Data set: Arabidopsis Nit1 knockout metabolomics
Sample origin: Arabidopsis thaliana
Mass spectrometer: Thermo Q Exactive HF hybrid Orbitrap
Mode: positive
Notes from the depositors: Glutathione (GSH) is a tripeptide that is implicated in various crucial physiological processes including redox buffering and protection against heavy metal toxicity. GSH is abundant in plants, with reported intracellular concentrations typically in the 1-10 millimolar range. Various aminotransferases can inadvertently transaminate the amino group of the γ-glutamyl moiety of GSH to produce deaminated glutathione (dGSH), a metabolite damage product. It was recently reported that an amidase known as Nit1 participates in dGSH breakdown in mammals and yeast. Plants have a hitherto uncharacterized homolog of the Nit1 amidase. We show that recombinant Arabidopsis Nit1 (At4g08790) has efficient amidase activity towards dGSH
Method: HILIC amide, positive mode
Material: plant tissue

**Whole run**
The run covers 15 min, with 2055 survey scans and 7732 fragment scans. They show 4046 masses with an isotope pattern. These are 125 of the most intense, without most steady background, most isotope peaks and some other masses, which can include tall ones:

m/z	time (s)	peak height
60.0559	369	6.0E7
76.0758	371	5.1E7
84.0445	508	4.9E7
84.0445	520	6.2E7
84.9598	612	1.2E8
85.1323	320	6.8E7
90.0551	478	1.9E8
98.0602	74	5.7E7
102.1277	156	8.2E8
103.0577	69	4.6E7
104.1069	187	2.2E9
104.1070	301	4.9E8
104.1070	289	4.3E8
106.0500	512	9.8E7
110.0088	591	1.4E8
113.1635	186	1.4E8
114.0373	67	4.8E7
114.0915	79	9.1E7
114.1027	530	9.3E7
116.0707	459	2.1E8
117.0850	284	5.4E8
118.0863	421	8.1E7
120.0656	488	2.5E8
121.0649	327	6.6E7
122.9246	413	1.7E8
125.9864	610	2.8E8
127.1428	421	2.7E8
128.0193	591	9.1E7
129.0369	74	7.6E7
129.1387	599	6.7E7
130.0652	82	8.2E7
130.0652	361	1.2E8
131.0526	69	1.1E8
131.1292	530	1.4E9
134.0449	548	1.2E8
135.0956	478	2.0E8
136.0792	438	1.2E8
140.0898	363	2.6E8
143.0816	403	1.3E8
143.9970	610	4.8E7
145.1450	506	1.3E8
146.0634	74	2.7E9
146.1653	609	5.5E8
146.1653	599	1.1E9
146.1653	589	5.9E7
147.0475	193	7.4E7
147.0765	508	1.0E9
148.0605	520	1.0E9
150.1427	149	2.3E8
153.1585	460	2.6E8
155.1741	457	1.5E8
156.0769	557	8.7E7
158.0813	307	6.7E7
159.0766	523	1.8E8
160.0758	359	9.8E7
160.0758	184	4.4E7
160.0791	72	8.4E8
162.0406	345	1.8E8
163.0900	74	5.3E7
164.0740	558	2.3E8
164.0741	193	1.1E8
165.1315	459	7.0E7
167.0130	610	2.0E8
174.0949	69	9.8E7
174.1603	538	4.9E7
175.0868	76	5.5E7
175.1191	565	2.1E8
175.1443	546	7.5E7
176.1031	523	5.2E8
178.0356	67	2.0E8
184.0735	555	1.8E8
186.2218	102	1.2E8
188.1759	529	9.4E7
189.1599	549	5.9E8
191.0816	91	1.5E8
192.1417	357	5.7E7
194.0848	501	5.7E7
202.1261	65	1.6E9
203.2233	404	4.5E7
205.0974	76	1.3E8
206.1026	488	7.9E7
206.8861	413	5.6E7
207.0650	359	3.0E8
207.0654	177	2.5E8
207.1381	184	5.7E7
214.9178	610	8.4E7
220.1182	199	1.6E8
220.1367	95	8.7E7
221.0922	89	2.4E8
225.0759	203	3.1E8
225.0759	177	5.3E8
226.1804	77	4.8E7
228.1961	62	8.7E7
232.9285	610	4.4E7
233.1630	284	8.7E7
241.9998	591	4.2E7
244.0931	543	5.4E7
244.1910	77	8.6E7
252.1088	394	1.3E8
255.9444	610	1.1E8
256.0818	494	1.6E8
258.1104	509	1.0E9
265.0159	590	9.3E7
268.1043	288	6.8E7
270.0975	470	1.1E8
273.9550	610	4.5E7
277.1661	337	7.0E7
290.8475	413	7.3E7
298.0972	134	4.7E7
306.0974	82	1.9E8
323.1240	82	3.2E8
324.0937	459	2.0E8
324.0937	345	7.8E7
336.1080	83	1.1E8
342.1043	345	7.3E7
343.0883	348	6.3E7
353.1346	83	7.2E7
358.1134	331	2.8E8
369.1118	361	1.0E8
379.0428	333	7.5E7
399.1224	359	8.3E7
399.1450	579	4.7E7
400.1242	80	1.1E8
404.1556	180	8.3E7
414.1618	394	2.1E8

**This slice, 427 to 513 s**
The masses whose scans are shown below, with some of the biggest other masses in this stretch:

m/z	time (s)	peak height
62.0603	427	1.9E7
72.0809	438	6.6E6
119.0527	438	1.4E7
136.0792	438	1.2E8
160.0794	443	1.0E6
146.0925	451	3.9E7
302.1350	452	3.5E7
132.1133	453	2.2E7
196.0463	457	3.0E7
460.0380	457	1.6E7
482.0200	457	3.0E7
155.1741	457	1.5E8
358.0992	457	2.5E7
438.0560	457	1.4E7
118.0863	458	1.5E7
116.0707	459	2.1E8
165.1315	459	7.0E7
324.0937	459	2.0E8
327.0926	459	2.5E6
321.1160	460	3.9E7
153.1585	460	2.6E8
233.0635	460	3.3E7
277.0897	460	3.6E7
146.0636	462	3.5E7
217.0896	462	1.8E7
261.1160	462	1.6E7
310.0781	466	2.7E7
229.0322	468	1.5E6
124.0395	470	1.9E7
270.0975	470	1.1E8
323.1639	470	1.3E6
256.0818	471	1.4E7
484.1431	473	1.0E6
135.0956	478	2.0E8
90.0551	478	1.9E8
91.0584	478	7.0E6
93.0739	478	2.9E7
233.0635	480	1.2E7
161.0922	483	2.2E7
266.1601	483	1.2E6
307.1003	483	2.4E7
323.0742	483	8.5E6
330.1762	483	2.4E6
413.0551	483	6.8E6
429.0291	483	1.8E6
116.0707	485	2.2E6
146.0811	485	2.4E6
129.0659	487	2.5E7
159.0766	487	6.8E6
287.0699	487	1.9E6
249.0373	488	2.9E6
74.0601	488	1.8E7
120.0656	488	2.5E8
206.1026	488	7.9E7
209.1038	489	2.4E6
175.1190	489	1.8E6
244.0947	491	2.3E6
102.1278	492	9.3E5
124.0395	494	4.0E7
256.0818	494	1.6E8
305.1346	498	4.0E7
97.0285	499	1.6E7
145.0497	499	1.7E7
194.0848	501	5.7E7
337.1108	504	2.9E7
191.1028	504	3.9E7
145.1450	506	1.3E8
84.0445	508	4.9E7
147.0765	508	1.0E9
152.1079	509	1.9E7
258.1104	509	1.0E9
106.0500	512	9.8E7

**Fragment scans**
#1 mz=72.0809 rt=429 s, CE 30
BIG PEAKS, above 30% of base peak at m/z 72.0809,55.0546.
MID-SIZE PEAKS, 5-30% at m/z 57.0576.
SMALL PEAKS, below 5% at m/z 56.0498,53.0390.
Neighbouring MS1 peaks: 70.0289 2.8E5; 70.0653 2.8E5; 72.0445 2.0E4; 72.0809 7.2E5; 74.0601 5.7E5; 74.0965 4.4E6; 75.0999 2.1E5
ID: The ion is C4H10N+. Possibly formed in the source. Estimated probability 1.00.
Assigned peaks:
72.0809: precursor
56.0498: C3H6N+
55.0546: C4H7+

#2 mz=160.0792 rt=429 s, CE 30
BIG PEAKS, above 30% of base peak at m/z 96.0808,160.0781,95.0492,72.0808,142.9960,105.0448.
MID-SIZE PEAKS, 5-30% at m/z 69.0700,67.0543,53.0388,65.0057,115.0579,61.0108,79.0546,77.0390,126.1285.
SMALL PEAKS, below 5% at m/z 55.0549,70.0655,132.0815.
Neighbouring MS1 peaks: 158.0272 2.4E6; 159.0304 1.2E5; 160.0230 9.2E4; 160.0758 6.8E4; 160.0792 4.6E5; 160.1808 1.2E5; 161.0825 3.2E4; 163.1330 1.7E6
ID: Tentatively 6-methylsulfinylhexanenitrile, C[S+]([O-])CCCCCC#N (C7H13NOS, [M+H]+). Estimated probability 0.51.
Assigned peaks:
160.0781: precursor
115.0579: C6H11S+
96.0808: C6H10N+
95.0492: C6H7O+
79.0546: C6H7+
77.0390: C6H5+
72.0808: C4H10N+
70.0655: C4H8N+
69.0700: C5H9+
67.0543: C5H7+
65.0057: CH5OS+
61.0108: C2H5S+
55.0549: C4H7+
53.0388: C4H5+
Structure candidates for C7H13NOS [M+H]+, most likely first:
6-methylsulfinylhexanenitrile, C[S+]([O-])CCCCCC#N, p=0.51
6-(methylthio)hexanenitrile oxide, CSCCCCCC#[N+][O-], p=0.07
something else, p=0.42

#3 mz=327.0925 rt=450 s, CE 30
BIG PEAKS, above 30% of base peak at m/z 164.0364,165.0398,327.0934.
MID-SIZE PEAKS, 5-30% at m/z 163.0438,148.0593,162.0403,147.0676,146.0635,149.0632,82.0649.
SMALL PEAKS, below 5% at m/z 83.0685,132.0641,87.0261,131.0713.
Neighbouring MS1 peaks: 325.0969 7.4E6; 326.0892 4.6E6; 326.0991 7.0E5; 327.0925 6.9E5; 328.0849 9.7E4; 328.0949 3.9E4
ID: Losses from the precursor: C6H10O5 to 165.0398. Fragments with one fitting formula: 82.0649 C5H8N+.

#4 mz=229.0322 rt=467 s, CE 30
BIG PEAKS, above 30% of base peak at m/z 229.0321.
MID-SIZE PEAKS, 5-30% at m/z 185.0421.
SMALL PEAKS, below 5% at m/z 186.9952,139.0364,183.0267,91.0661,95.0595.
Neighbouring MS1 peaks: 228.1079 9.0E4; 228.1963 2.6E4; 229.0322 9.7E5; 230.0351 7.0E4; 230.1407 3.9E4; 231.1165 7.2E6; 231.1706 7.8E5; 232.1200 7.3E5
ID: The ion is C7H10NaO7+. Estimated probability 0.95.
Assigned peaks:
229.0321: precursor
185.0421: C6H10NaO5+
183.0267: C6H8NaO5+
139.0364: C5H8NaO3+

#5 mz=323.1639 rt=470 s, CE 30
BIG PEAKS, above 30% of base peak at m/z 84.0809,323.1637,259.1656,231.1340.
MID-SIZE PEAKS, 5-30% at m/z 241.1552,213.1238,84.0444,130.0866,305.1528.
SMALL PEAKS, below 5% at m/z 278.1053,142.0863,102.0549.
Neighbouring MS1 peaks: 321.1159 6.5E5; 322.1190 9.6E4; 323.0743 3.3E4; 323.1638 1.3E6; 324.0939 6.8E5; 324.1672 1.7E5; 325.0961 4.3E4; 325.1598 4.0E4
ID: Tentative composition C13H27N2O5S+. Estimated probability 0.81.
Assigned peaks:
323.1637: precursor
305.1528: C13H25N2O4S+
259.1656: C12H23N2O4+
241.1552: C12H21N2O3+
231.1340: C10H19N2O4+
213.1238: C10H17N2O3+
130.0866: C6H12NO2+
84.0809: C5H10N+
84.0444: C4H6NO+

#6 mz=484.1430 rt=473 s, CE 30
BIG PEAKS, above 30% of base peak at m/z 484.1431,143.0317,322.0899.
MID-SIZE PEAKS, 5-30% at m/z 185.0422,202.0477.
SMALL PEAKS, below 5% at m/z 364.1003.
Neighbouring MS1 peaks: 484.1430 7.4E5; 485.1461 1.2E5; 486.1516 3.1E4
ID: Ion C19H27NNaO12+, likely [M+Na]+ of C19H27NO12; structure open. Estimated probability 0.99.
Assigned peaks:
484.1431: precursor
364.1003: C15H19NNaO8+
322.0899: C13H17NNaO7+
202.0477: C9H9NNaO3+
185.0422: C6H10NaO5+
143.0317: C4H8NaO4+

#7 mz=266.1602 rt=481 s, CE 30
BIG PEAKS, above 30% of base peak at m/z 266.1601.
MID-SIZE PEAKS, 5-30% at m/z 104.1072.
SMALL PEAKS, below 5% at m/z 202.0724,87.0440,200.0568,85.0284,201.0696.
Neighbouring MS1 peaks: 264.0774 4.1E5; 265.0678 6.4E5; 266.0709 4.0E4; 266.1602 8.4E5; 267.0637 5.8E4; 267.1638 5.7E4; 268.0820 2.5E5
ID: Ion C11H24NO6+, likely [M]+ of C11H24NO6; structure open. Estimated probability 0.90. Likely class: Organooxygen compounds.
Assigned peaks:
266.1601: precursor
104.1072: C5H14NO+
87.0440: C4H7O2+
85.0284: C4H5O2+
Structure candidates for C11H24NO6 [M]+, most likely first:
C[N+](C)(C)CCOC1OC(CO)C(O)C(O)C1O, p=0.43
C[N+](C)(C)CCOCC1OC(O)C(O)C(O)C1O, p=0.30
something else, p=0.27

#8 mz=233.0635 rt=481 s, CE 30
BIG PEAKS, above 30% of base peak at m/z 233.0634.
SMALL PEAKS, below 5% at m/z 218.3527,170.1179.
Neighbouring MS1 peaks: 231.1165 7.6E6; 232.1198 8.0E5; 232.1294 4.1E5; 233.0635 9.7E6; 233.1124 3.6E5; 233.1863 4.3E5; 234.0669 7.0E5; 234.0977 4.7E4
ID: Tentative composition C7H14NaO7+. This ion alone may not settle the call.

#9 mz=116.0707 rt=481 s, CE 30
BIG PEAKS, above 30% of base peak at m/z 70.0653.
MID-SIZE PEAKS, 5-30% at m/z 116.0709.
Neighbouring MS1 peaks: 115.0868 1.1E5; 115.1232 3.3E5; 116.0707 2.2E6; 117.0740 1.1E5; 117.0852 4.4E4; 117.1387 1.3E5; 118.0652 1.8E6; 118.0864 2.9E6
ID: The ion is C5H10NO2+. Possibly formed in the source. Estimated probability 1.00.
Assigned peaks:
116.0709: precursor
70.0653: C4H8N+

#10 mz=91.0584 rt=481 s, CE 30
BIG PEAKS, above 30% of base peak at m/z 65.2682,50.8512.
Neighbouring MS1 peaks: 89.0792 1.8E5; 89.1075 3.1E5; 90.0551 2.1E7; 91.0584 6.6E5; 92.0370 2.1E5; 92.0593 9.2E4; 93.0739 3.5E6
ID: Tentative composition C3H8NO2+. What was isolated is the M+1 isotope of that ion.

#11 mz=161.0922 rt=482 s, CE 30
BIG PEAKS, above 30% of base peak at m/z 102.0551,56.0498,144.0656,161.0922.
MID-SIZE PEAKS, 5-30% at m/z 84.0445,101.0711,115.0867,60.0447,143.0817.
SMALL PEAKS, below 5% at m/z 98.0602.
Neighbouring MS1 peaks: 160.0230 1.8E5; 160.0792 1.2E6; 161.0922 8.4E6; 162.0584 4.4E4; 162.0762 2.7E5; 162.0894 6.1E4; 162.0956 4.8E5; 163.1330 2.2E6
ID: Tentatively 4-Acetamido-2-aminobutanoic acid, CC(=O)NCCC(N)C(=O)O (C6H12N2O3, [M+H]+). Estimated probability 0.63.
Assigned peaks:
161.0922: precursor
144.0656: C6H10NO3+
143.0817: C6H11N2O2+
115.0867: C5H11N2O+
102.0551: C4H8NO2+
101.0711: C4H9N2O+
84.0445: C4H6NO+
60.0447: C2H6NO+
56.0498: C3H6N+
Structure candidates for C6H12N2O3 [M+H]+, most likely first:
4-Acetamido-2-aminobutanoic acid, CC(=O)NCCC(N)C(=O)O, p=0.63
2-acetamido-4-aminobutanoic acid, CC(=O)NC(CCN)C(=O)O, p=0.08
something else, p=0.29

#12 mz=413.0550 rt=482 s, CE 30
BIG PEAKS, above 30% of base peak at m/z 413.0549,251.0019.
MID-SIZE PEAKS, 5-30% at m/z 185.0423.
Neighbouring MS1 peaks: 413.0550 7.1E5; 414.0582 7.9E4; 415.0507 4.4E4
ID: Tentatively OCC1OC(SSC2OC(CO)C(O)C(O)C2O)C(O)C(O)C1O (C12H22O10S2, [M+Na]+). Estimated probability 0.51.
Assigned peaks:
413.0549: precursor
251.0019: C6H12NaO5S2+
Structure candidates for C12H22O10S2 [M+Na]+, most likely first:
OCC1OC(SSC2OC(CO)C(O)C(O)C2O)C(O)C(O)C1O, p=0.51
OCC(O)C1OC(SSC2OC(C(O)CO)C(O)C2O)C(O)C1O, p=0.09
something else, p=0.40

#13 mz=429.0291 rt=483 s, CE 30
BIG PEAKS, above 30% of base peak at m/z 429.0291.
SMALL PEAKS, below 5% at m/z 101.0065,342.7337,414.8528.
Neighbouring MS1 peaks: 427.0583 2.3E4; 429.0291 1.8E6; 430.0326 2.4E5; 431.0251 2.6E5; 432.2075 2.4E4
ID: Appears at about the same time as scan 12, and together they fit one molecule, C12H22O10S2, as [M+Na]+ there and [M+K]+ here. So this ion is probably C12H22KO10S2+.

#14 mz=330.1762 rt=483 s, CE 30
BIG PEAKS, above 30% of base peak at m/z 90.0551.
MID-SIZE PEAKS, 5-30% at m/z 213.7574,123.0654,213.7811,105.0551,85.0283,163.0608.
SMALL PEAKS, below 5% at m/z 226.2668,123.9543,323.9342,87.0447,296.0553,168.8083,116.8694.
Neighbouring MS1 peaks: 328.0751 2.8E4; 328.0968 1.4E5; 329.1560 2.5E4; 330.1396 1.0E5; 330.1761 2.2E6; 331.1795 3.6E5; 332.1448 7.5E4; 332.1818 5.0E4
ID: Tentative formulas, best first: C12H28NO9+ 0.73. If C12H28NO9+: assigned product ions: 163.0608 C6H11O5+, 123.0654 C4H11O4+, 105.0551 C4H9O3+, 87.0447 C4H7O2+, 85.0283 C4H5O2+.

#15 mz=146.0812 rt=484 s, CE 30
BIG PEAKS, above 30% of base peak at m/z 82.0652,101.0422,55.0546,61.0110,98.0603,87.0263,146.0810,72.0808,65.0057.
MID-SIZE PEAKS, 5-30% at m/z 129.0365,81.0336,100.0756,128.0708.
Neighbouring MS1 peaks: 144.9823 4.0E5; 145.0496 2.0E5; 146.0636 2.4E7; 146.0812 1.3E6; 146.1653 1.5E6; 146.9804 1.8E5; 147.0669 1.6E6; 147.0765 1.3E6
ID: Tentatively N-Isobutyrylglycine, CC(C)C(=O)NCC(=O)O or a related isomer (C6H11NO3, [M+H]+). Estimated probability 0.65. The spectrum may be mixed.
Assigned peaks:
146.0810: precursor
128.0708: C6H10NO2+
100.0756: C5H10NO+
98.0603: C5H8NO+
82.0652: C5H8N+
81.0336: C5H5O+
72.0808: C4H10N+
55.0546: C4H7+
Structure candidates for C6H11NO3 [M+H]+, most likely first:
N-Isobutyrylglycine, CC(C)C(=O)NCC(=O)O, p=0.21
O=C(O)C1CCC(O)CN1, p=0.04
something else, p=0.75

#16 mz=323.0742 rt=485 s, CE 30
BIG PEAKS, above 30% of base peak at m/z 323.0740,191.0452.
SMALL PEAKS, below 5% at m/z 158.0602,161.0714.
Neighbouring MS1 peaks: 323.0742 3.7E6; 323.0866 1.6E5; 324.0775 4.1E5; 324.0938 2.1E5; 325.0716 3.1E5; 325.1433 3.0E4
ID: The ion is C10H20KO9+. This ion alone may not settle the call.

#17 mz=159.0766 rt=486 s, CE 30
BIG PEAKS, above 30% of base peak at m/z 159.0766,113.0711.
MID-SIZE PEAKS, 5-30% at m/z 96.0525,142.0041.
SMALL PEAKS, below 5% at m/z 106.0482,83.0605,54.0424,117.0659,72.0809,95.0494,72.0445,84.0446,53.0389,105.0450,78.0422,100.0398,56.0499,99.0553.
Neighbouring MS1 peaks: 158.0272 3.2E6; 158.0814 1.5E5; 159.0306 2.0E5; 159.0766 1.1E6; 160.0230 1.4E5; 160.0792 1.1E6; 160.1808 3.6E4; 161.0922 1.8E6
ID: Losses from the precursor: CH2O2 to 113.0711. Fragments with one fitting formula: 117.0659 C4H9N2O2+, 113.0711 C5H9N2O+, 95.0494 C6H7O+, 84.0446 C4H6NO+, 83.0605 C4H7N2+, 72.0809 C4H10N+, 72.0445 C3H6NO+, 53.0389 C4H5+.

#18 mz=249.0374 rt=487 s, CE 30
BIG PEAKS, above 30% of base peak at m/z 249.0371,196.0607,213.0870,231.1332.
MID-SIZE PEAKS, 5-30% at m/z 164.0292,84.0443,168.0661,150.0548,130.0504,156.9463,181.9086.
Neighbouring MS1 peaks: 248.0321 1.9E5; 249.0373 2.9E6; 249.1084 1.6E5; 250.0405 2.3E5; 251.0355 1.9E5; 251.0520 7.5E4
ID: Fragments with one fitting formula: 130.0504 C5H8NO3+, 84.0443 C4H6NO+. Often a marker: 84.0443 (glutamate or glutamine fragment); isomers are possible.

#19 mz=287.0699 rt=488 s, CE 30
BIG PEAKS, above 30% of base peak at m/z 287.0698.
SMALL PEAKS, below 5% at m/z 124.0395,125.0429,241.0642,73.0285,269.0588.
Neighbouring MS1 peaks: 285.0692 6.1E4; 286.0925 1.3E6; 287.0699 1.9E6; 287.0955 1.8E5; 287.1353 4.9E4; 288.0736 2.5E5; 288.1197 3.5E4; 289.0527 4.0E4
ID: The ion is C11H15N2O5S+. This scan alone may not settle the call. Estimated probability 0.97.
Assigned peaks:
287.0698: precursor
269.0588: C11H13N2O4S+
241.0642: C10H13N2O3S+
125.0429: C7H9S+
124.0395: C6H6NO2+
73.0285: C3H5O2+

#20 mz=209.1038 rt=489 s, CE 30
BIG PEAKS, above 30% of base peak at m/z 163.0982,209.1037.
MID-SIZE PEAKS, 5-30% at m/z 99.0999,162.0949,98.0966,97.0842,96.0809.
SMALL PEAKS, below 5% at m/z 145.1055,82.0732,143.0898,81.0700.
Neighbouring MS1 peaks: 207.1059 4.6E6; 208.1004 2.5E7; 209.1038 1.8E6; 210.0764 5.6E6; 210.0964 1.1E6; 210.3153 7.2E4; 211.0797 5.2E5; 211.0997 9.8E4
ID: The ion is C8H18NO3S+. What was isolated is the M+1 isotope of that ion.

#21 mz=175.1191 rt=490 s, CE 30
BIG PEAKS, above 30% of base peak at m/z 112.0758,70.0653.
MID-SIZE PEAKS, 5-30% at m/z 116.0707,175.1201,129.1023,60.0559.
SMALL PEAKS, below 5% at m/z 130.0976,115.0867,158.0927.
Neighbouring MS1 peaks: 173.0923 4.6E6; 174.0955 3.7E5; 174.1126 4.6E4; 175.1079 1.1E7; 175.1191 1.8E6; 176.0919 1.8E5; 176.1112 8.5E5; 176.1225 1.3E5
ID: The ion is C6H15N4O2+. This scan alone may not settle the call. The spectrum may be mixed.

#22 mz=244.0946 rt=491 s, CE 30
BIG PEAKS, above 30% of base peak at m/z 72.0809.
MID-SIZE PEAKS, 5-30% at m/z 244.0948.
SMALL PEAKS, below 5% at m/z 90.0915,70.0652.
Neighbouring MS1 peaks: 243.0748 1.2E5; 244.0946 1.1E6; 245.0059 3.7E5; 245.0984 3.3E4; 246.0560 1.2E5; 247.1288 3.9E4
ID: Tentatively CN(C)CCOP(=O)(O)OCC(O)CO (C7H18NO6P, [M+H]+). Estimated probability 0.53.
Assigned peaks:
244.0948: precursor
90.0915: C4H12NO+
72.0809: C4H10N+
Structure candidates for C7H18NO6P [M+H]+, most likely first:
CN(C)CCOP(=O)(O)OCC(O)CO, p=0.53
something else, p=0.47

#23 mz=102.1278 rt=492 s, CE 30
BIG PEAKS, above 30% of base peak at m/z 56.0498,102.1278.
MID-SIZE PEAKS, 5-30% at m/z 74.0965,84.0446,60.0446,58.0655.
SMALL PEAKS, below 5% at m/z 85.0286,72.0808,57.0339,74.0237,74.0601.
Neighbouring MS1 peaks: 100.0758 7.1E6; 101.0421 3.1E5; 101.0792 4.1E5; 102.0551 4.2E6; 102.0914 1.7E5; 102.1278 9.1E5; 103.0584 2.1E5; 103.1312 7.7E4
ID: Ion C6H16N+, likely [M+H]+ of C6H15N; structure open. The spectrum may be mixed.

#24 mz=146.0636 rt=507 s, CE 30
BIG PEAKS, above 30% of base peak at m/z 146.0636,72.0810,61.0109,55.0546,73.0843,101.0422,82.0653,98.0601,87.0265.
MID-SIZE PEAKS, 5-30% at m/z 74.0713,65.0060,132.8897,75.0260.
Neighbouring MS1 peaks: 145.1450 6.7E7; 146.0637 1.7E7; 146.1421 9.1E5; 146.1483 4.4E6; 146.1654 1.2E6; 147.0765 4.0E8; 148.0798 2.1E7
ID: The ion is C6H12NOS+. Estimated probability 0.91.
Assigned peaks:
146.0636: precursor
101.0422: C5H9S+
98.0601: C5H8NO+
87.0265: C4H7S+
82.0653: C5H8N+
75.0260: C3H7S+
72.0810: C4H10N+
65.0060: CH5OS+
61.0109: C2H5S+
55.0546: C4H7+

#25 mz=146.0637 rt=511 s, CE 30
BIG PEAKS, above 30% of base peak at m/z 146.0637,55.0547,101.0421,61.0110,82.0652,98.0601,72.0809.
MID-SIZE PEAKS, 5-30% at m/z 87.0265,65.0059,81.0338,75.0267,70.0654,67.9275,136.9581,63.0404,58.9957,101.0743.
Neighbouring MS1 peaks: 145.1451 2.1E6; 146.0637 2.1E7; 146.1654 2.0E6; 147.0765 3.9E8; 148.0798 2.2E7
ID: The ion is C6H12NOS+. Estimated probability 1.00.
Assigned peaks:
146.0637: precursor
101.0421: C5H9S+
98.0601: C5H8NO+
87.0265: C4H7S+
82.0652: C5H8N+
81.0338: C5H5O+
75.0267: C3H7S+
72.0809: C4H10N+
70.0654: C4H8N+
65.0059: CH5OS+
61.0110: C2H5S+
58.9957: C2H3S+
55.0547: C4H7+

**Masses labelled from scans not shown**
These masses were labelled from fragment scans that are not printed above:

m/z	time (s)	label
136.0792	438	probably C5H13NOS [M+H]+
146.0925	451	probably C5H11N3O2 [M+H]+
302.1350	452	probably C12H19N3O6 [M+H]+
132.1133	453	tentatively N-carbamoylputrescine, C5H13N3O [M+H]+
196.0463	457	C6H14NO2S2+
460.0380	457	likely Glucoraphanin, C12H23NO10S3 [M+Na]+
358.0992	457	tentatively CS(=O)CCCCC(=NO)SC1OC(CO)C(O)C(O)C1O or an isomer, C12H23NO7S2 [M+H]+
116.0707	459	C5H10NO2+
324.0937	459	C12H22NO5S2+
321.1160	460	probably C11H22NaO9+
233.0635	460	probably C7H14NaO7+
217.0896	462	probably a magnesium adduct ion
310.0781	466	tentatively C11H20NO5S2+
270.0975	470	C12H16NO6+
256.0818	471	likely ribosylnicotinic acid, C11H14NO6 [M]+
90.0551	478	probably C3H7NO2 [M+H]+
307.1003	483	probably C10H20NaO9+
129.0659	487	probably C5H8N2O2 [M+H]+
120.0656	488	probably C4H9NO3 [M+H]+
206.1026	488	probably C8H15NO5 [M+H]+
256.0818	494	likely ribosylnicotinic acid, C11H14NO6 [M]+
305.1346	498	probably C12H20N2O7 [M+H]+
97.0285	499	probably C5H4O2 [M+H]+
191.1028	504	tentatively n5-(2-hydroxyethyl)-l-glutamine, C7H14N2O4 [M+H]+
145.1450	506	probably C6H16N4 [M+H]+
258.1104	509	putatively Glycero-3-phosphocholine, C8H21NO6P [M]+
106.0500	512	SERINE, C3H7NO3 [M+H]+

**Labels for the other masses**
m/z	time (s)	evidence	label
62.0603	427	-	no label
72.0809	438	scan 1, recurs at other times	C4H10N+ (perhaps background, or a peak's tail)
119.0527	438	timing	probably [M+H-NH3]+ of the molecule that gives 136.0792 (C5H13NOS)
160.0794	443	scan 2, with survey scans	probably an isotope peak of 159.0766, and not the ion that its scan alone suggests
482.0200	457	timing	probably [M+2Na-H]+ of the molecule that gives 460.0380 (likely Glucoraphanin)
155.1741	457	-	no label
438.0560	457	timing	probably [M+H]+ of the molecule that gives 460.0380 (likely Glucoraphanin)
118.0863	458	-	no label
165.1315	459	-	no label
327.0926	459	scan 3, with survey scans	probably an isotope peak of 324.0937
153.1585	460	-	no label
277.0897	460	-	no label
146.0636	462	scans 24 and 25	C6H12NOS+
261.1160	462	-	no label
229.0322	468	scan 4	C7H10NaO7+
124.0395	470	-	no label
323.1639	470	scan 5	tentatively C13H27N2O5S+
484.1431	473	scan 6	probably C19H27NO12 [M+Na]+
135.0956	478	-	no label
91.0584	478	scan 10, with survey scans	probably an isotope peak of 90.0551
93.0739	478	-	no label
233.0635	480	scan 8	tentatively C7H14NaO7+
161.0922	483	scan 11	tentatively 4-Acetamido-2-aminobutanoic acid, C6H12N2O3 [M+H]+
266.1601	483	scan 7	probably C11H24NO6 [M]+
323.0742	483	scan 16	probably C10H20KO9+
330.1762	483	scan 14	no label
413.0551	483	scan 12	tentatively OCC1OC(SSC2OC(CO)C(O)C(O)C2O)C(O)C(O)C1O, C12H22O10S2 [M+Na]+
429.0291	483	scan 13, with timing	probably [M+K]+ of the molecule that gives 413.0551 (tentatively OCC1OC(SSC2OC(CO)C(O)C(O)C2O)C(O)C(O)C1O)
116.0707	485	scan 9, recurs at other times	C5H10NO2+ (perhaps background, or a peak's tail)
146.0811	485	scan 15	tentatively N-Isobutyrylglycine or an isomer, C6H11NO3 [M+H]+ (the spectrum may be mixed)
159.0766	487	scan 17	no label
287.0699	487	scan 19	probably C11H15N2O5S+
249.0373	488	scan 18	no label
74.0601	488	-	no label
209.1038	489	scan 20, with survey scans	probably an isotope peak of 206.1026
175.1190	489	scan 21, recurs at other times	probably C6H15N4O2+ (the spectrum may be mixed) (perhaps background, or a peak's tail)
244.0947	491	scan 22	tentatively CN(C)CCOP(=O)(O)OCC(O)CO, C7H18NO6P [M+H]+
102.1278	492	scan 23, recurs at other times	probably C6H15N [M+H]+ (the spectrum may be mixed) (perhaps background, or a peak's tail)
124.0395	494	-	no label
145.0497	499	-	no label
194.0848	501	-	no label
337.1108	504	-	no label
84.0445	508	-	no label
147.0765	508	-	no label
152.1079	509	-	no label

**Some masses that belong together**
- At 438 s, 2 masses probably come from one molecule, C5H13NOS: 136.0792 [M+H]+ and 119.0527 [M+H-NH3]+.
- At 457 s, 3 masses probably come from one molecule, likely Glucoraphanin (C12H23NO10S3): 460.0380 [M+Na]+, 438.0560 [M+H]+ and 482.0200 [M+2Na-H]+.
- At 483 s, 2 masses probably come from one molecule, tentatively OCC1OC(SSC2OC(CO)C(O)C(O)C2O)C(O)C(O)C1O (C12H22O10S2): 413.0551 [M+Na]+ and 429.0291 [M+K]+.